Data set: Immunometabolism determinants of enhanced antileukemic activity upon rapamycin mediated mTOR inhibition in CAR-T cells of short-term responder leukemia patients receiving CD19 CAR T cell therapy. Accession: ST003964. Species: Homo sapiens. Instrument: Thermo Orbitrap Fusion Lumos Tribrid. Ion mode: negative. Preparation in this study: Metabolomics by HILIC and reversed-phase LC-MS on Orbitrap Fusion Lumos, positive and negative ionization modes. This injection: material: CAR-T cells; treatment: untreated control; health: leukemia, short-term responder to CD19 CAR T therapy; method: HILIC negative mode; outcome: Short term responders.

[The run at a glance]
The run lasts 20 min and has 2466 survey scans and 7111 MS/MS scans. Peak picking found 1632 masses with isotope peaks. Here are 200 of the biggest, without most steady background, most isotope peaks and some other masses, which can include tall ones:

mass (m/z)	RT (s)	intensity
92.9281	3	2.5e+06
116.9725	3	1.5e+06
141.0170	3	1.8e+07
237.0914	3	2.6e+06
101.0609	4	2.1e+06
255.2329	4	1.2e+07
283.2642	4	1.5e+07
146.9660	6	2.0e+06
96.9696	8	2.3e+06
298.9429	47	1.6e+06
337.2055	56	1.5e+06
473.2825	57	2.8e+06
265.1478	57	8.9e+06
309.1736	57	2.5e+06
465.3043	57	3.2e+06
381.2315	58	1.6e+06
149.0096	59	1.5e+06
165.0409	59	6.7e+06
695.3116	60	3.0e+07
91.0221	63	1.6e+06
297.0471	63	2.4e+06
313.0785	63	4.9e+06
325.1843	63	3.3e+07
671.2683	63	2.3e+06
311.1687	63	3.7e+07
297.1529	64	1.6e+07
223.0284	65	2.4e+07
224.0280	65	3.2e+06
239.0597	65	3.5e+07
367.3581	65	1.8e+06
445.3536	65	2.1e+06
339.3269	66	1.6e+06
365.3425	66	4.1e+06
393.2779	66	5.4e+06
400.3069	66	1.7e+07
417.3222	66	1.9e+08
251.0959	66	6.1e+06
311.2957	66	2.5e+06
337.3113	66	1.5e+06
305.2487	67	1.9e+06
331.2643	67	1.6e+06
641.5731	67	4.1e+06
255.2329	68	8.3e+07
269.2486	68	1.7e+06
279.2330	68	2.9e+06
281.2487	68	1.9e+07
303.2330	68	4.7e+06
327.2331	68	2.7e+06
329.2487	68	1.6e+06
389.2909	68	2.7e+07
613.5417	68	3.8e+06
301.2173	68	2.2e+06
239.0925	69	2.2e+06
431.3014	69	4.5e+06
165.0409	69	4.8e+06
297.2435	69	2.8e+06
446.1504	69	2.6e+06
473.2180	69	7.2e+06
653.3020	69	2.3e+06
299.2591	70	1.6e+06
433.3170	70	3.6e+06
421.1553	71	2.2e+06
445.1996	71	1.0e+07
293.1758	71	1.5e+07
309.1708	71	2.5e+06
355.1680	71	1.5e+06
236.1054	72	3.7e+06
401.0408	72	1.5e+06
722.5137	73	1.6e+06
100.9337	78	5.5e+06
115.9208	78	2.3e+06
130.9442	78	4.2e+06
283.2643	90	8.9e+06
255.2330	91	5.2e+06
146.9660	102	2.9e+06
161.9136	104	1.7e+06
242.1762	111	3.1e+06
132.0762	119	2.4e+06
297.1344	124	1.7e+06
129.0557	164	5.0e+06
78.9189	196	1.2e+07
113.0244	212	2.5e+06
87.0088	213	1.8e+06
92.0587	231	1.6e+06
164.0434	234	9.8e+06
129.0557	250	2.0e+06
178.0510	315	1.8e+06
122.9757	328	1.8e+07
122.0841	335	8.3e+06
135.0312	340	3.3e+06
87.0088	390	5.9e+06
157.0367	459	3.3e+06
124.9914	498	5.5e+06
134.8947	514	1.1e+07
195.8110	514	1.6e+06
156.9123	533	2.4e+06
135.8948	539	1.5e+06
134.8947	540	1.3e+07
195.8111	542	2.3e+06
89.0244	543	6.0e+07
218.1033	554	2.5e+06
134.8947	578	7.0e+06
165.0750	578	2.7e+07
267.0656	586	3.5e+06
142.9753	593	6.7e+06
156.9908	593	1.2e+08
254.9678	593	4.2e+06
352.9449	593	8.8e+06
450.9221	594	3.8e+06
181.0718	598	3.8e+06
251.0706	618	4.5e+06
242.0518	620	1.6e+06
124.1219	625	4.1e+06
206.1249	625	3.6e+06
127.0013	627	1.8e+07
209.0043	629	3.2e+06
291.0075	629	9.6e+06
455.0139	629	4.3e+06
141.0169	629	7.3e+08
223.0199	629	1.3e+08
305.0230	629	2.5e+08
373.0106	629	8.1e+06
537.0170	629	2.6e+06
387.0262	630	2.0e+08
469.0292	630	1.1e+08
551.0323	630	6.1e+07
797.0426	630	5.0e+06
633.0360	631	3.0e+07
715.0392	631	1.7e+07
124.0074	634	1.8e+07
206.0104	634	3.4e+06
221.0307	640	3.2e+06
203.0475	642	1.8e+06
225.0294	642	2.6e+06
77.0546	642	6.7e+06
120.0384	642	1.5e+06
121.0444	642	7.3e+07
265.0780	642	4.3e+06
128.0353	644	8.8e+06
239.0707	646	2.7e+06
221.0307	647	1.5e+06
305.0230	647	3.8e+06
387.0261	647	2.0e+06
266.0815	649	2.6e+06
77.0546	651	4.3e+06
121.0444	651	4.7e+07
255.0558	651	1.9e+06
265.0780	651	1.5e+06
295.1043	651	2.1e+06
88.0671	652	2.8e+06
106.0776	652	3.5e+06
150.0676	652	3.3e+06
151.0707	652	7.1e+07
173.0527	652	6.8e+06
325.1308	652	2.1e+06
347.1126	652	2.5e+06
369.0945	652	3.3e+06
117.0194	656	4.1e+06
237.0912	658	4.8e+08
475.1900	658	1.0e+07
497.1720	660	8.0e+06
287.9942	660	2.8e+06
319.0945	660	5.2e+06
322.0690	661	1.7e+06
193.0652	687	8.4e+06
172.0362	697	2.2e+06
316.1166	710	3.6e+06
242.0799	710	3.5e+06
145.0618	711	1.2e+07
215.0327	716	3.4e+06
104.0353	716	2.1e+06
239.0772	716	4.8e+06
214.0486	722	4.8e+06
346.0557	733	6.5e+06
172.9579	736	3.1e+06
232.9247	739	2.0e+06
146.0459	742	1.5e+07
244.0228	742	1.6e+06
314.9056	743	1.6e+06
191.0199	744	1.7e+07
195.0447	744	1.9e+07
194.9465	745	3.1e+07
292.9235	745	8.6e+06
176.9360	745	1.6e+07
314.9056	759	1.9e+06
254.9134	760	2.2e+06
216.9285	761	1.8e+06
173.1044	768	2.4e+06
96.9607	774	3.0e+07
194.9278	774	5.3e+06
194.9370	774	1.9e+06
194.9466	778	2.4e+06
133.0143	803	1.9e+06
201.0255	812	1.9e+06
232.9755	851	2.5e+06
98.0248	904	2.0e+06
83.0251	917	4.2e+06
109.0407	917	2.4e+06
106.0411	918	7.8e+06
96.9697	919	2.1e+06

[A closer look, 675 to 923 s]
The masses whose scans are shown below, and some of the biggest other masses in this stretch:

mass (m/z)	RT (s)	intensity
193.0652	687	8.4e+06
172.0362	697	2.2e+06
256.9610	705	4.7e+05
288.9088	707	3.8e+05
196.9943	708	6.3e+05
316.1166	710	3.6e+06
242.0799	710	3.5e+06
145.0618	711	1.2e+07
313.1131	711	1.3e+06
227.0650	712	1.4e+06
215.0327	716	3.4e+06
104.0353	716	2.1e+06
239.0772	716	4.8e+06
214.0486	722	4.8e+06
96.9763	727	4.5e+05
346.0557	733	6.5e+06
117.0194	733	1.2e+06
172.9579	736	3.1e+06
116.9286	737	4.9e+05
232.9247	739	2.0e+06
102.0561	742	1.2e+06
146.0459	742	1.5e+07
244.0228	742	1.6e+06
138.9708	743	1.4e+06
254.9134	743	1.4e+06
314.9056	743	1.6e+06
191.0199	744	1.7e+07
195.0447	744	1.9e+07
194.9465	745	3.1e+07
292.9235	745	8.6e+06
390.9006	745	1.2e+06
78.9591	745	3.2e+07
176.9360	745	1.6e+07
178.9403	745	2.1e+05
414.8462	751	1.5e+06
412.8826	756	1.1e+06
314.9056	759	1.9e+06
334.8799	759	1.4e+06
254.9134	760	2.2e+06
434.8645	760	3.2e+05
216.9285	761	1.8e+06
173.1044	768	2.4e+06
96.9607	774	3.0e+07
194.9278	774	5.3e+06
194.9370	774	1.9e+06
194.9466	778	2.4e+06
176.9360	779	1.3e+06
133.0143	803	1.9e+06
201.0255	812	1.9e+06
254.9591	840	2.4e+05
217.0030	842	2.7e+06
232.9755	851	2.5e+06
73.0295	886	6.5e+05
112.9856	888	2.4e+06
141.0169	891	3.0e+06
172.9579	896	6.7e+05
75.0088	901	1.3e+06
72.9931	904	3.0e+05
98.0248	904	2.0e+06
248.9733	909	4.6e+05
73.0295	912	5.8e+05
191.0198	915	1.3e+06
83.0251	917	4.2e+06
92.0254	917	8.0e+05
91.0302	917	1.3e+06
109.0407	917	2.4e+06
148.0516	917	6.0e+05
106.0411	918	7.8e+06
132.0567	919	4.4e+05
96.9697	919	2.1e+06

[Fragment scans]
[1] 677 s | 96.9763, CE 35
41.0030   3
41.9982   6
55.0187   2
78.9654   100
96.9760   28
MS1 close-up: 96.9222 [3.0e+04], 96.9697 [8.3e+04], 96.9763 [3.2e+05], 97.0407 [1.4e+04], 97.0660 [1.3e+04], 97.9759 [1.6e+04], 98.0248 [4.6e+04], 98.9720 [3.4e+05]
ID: Likely inorganic or metal-containing ion.

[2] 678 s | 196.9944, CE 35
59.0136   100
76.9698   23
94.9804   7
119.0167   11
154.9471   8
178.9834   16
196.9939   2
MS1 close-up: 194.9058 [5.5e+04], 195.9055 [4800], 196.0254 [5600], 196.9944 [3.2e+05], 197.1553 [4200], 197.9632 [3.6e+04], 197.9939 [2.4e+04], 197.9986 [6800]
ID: Formula candidates: C5H9O4S2-, score 0.78. Top candidate: [M-H]- of C5H10O4S2. If C5H9O4S2-: peaks explained: 178.9834 C5H7O3S2-, 154.9471 C2H3O4S2-, 119.0167 C4H7O2S-, 94.9804 CH3O3S-, 76.9698 CHO2S-, 59.0136 C2H3O2-. Losses from the precursor: H2O to 178.9834.

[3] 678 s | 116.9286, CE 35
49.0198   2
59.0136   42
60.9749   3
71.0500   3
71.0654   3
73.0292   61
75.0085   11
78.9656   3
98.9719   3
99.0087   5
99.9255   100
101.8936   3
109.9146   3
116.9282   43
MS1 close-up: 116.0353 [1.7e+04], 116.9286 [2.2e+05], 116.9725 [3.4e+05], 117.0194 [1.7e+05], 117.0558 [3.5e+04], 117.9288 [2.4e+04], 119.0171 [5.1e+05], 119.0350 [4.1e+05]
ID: Unknown. The spectrum may be mixed.

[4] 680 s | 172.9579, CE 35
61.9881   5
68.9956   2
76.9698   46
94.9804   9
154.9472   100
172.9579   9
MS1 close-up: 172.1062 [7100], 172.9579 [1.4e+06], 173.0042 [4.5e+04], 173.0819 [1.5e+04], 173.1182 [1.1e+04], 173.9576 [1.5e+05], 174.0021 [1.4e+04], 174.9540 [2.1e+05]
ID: Likely inorganic or metal-containing ion.

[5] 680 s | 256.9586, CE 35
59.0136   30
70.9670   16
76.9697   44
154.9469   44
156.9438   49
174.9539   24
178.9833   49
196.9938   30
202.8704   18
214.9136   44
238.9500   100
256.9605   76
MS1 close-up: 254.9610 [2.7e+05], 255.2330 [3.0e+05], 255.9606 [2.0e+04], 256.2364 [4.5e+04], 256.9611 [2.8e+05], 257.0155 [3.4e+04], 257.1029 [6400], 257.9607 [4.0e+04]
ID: Likely inorganic or metal-containing ion.

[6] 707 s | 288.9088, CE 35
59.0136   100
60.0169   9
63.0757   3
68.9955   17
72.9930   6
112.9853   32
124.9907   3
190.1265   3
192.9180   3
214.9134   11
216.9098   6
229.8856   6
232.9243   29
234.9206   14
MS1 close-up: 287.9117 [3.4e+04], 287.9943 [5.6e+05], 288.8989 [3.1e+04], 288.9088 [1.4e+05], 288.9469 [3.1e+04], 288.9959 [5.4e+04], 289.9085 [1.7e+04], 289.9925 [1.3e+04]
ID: Low-mass fragments fit 72.9930 C2HO3-, 59.0136 C2H3O2-.

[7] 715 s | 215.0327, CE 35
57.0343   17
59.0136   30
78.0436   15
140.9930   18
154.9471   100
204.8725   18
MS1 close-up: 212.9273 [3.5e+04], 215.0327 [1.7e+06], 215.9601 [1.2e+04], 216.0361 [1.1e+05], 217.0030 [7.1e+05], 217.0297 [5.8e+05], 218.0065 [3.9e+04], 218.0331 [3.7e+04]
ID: Tentative composition C6H12ClO6-. Another ion of the same compound would help confirm this. Much of the strong signal is not assigned to this ion.

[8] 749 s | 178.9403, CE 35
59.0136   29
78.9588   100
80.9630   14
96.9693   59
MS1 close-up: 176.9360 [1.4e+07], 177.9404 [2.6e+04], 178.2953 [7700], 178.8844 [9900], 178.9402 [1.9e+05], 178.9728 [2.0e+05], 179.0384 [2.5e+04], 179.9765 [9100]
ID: Likely inorganic or metal-containing ion. The spectrum may be mixed.

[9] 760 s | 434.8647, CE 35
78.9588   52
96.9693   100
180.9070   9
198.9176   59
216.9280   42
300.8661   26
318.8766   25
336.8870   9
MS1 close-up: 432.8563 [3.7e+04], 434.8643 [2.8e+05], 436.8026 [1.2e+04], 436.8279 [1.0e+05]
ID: Likely inorganic or metal-containing ion.

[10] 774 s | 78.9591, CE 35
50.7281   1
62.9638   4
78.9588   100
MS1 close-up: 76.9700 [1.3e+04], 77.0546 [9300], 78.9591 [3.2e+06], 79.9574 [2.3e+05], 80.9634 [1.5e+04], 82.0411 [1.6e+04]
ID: Composition O3P-; not identified further. Possibly formed in the source.

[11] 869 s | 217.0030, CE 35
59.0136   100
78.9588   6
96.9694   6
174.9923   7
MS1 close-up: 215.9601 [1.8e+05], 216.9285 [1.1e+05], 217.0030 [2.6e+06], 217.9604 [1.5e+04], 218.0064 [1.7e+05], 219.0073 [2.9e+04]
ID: Formula candidates: C4H11O6P2-, score 0.23. Low-mass fragments fit 59.0136 C2H3O2-.

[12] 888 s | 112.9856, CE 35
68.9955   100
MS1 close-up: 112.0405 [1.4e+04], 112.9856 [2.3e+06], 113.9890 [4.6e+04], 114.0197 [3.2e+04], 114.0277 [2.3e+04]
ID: [M-H]- of C2HF3O2, probably Trifluoroacetic acid, O=C(O)C(F)(F)F.
Peaks: m/z 68.9955 CF3-
Ranked candidates for C2HF3O2 [M-H]-: Trifluoroacetic acid, O=C(O)C(F)(F)F (0.76); not listed (0.24)

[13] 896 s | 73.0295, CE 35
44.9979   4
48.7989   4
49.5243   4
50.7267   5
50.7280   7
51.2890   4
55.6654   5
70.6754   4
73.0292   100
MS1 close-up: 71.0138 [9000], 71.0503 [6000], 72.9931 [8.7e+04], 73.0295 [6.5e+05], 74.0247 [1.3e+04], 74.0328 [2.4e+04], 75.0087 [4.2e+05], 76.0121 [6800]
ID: Composition C3H5O2-; not identified further. A better scan would help confirm this.

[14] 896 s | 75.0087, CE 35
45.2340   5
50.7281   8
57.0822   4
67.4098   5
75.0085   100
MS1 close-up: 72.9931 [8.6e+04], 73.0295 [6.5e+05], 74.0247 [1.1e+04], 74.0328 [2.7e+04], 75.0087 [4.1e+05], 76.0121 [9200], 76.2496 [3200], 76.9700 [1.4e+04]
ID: Composition C2H3O3-; not identified further. A better scan would help confirm this.

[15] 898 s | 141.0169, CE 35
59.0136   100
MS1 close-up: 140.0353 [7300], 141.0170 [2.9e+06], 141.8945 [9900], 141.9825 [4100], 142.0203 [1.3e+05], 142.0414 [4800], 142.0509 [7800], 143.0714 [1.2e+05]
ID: Reads as salt cluster ion (C4H6O4Na-).

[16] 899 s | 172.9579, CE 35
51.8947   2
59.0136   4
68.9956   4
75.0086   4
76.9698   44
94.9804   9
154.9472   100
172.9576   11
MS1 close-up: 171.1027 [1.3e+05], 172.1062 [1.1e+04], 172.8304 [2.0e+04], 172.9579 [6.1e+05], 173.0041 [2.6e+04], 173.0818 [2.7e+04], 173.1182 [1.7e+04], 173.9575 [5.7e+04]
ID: Likely inorganic or metal-containing ion.

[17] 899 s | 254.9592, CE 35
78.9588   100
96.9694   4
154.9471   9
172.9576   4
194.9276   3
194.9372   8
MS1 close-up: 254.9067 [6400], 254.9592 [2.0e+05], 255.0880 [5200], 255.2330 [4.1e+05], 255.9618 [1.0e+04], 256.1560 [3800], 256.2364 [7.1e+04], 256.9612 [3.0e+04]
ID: Likely inorganic or metal-containing ion. The spectrum may be mixed.

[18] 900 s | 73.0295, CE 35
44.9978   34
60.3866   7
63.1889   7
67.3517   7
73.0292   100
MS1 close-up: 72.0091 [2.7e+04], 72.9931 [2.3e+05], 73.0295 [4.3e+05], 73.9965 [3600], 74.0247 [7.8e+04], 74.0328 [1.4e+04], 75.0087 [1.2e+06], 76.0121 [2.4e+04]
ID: Composition C3H5O2-; not identified further. A better scan would help confirm this.
Peaks: m/z 44.9978 CHO2-; m/z 73.0292 C3H5O2- (precursor)
Ranked candidates for C3H6O2 [M-H]-: propionate, CCC(=O)O (0.09); Hydroxyacetone, CC(=O)CO (0.05); Methyl acetate, COC(C)=O (0.03); not listed (0.83)

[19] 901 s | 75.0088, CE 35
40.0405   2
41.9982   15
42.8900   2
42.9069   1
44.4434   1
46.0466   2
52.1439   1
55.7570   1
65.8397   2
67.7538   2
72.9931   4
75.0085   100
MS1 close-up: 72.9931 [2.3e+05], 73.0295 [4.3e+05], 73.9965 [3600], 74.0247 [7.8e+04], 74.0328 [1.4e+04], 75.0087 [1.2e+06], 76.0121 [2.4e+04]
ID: Composition C2H3O3-; not identified further.

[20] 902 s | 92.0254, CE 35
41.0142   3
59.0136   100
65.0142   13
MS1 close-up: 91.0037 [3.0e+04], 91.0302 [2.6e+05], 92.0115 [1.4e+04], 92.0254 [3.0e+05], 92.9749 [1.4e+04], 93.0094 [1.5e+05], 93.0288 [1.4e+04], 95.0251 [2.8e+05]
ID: C4H2N3-; most likely C4H3N3 as [M-H]-. No structure assigned. Much of the strong signal is not assigned to this ion.

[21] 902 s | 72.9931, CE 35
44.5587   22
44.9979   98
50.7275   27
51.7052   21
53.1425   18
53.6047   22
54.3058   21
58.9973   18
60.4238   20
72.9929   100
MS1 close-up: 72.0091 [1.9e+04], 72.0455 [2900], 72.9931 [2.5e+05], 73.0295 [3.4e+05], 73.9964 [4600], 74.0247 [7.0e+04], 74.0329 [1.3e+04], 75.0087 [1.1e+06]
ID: Composition C2HO3-; not identified further. Possibly formed in the source. The spectrum may be mixed.

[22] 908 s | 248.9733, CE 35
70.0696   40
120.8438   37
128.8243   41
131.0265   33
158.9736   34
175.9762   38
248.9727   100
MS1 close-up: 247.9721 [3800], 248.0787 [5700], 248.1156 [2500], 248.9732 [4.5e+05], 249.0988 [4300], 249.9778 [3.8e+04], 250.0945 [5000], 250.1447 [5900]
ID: Likely inorganic or metal-containing ion.

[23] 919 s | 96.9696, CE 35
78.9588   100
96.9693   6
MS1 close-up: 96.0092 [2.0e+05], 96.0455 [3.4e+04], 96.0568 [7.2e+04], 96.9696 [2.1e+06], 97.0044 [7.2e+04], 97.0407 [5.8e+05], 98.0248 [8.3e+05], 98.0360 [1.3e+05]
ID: Likely inorganic or metal-containing ion.

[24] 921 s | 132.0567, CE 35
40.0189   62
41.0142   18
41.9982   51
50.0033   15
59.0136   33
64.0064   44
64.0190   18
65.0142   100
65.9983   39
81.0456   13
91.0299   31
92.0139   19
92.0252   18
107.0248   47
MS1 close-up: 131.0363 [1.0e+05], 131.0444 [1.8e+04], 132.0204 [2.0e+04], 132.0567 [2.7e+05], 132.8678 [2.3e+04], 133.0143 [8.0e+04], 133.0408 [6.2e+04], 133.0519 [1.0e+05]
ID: C7H6N3-; most likely C7H7N3 as [M-H]-. No structure assigned.
Peaks: m/z 40.0189 C2H2N-; m/z 50.0033 C3N-; m/z 64.0064 C3N2-•; m/z 64.0190 C4H2N-; m/z 65.0142 C3HN2-; m/z 91.0299 C5H3N2-; m/z 92.0252 C4H2N3-

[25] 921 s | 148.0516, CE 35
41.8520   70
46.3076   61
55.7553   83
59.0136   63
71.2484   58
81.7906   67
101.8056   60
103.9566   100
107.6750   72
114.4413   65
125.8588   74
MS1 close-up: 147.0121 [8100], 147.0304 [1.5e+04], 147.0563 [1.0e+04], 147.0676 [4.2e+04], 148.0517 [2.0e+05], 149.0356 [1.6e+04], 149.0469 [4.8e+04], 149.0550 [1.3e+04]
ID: Composition C7H6N3O-; not identified further. A better scan would help confirm this. Much of the strong signal is not assigned to this ion.

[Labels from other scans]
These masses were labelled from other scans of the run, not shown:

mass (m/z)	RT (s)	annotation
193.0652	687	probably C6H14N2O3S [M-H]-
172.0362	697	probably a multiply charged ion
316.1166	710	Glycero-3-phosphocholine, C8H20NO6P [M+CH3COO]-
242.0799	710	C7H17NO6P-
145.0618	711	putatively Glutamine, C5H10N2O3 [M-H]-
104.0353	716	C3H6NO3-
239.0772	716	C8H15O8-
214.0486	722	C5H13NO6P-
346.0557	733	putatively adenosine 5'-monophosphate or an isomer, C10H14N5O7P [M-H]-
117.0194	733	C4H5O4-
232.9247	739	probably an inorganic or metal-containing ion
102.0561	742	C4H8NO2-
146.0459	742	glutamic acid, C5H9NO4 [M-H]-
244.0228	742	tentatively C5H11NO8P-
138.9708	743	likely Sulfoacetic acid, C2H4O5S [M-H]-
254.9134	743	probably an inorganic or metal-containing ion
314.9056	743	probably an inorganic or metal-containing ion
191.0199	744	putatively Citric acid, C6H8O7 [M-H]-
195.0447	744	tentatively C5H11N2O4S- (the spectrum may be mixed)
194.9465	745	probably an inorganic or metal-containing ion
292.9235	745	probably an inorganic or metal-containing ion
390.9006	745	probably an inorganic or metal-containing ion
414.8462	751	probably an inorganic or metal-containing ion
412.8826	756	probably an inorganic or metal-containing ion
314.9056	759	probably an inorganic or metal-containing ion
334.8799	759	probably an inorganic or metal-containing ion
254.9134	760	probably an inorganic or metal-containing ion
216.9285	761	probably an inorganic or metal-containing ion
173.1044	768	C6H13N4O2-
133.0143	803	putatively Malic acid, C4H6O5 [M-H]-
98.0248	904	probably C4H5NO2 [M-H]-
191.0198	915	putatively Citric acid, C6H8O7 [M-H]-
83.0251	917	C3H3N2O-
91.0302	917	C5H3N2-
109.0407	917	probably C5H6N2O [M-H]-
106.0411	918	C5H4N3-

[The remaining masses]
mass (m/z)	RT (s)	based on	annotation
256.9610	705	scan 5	probably an inorganic or metal-containing ion
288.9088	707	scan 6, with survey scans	probably an isotope peak of 286.9120
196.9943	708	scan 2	not assigned
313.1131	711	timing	probably [2M+Na-2H]- of the molecule that gives 145.0618 (putatively Glutamine)
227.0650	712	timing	probably [M-H+CH3COONa]- of the molecule that gives 145.0618 (putatively Glutamine)
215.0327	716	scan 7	tentatively C6H12ClO6- (the spectrum may be mixed)
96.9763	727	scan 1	probably an inorganic or metal-containing ion
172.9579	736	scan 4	probably an inorganic or metal-containing ion
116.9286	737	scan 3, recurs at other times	not assigned (perhaps background, or a peak's tail)
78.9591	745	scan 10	probably O3P-
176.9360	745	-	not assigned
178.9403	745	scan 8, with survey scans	probably an isotope peak of 176.9360
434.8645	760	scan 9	probably an inorganic or metal-containing ion
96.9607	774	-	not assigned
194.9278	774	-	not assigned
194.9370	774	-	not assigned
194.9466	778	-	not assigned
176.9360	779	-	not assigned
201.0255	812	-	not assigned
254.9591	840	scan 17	probably an inorganic or metal-containing ion
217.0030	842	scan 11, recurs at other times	not assigned (perhaps background, or a peak's tail)
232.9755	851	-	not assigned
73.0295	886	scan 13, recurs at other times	probably C3H5O2- (perhaps background, or a peak's tail)
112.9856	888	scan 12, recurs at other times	likely Trifluoroacetic acid, C2HF3O2 [M-H]-, usually a lab contaminant (perhaps background, or a peak's tail)
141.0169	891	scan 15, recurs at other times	probably a salt cluster ion (perhaps background, or a peak's tail)
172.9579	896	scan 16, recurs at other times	probably an inorganic or metal-containing ion (perhaps background, or a peak's tail)
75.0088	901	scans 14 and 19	probably C2H3O3-
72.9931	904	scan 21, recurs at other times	probably C2HO3- (the spectrum may be mixed) (perhaps background, or a peak's tail)
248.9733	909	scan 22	probably an inorganic or metal-containing ion
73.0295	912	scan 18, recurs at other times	probably C3H5O2- (perhaps background, or a peak's tail)
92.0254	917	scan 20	probably C4H3N3 [M-H]- (the spectrum may be mixed)
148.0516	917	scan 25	probably C7H6N3O- (the spectrum may be mixed)
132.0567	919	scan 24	probably C7H7N3 [M-H]-
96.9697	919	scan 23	probably an inorganic or metal-containing ion

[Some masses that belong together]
- At 711 s, 3 masses probably come from one molecule, putatively Glutamine (C5H10N2O3): 145.0618 [M-H]-, 227.0650 [M-H+CH3COONa]- and 313.1131 [2M+Na-2H]-.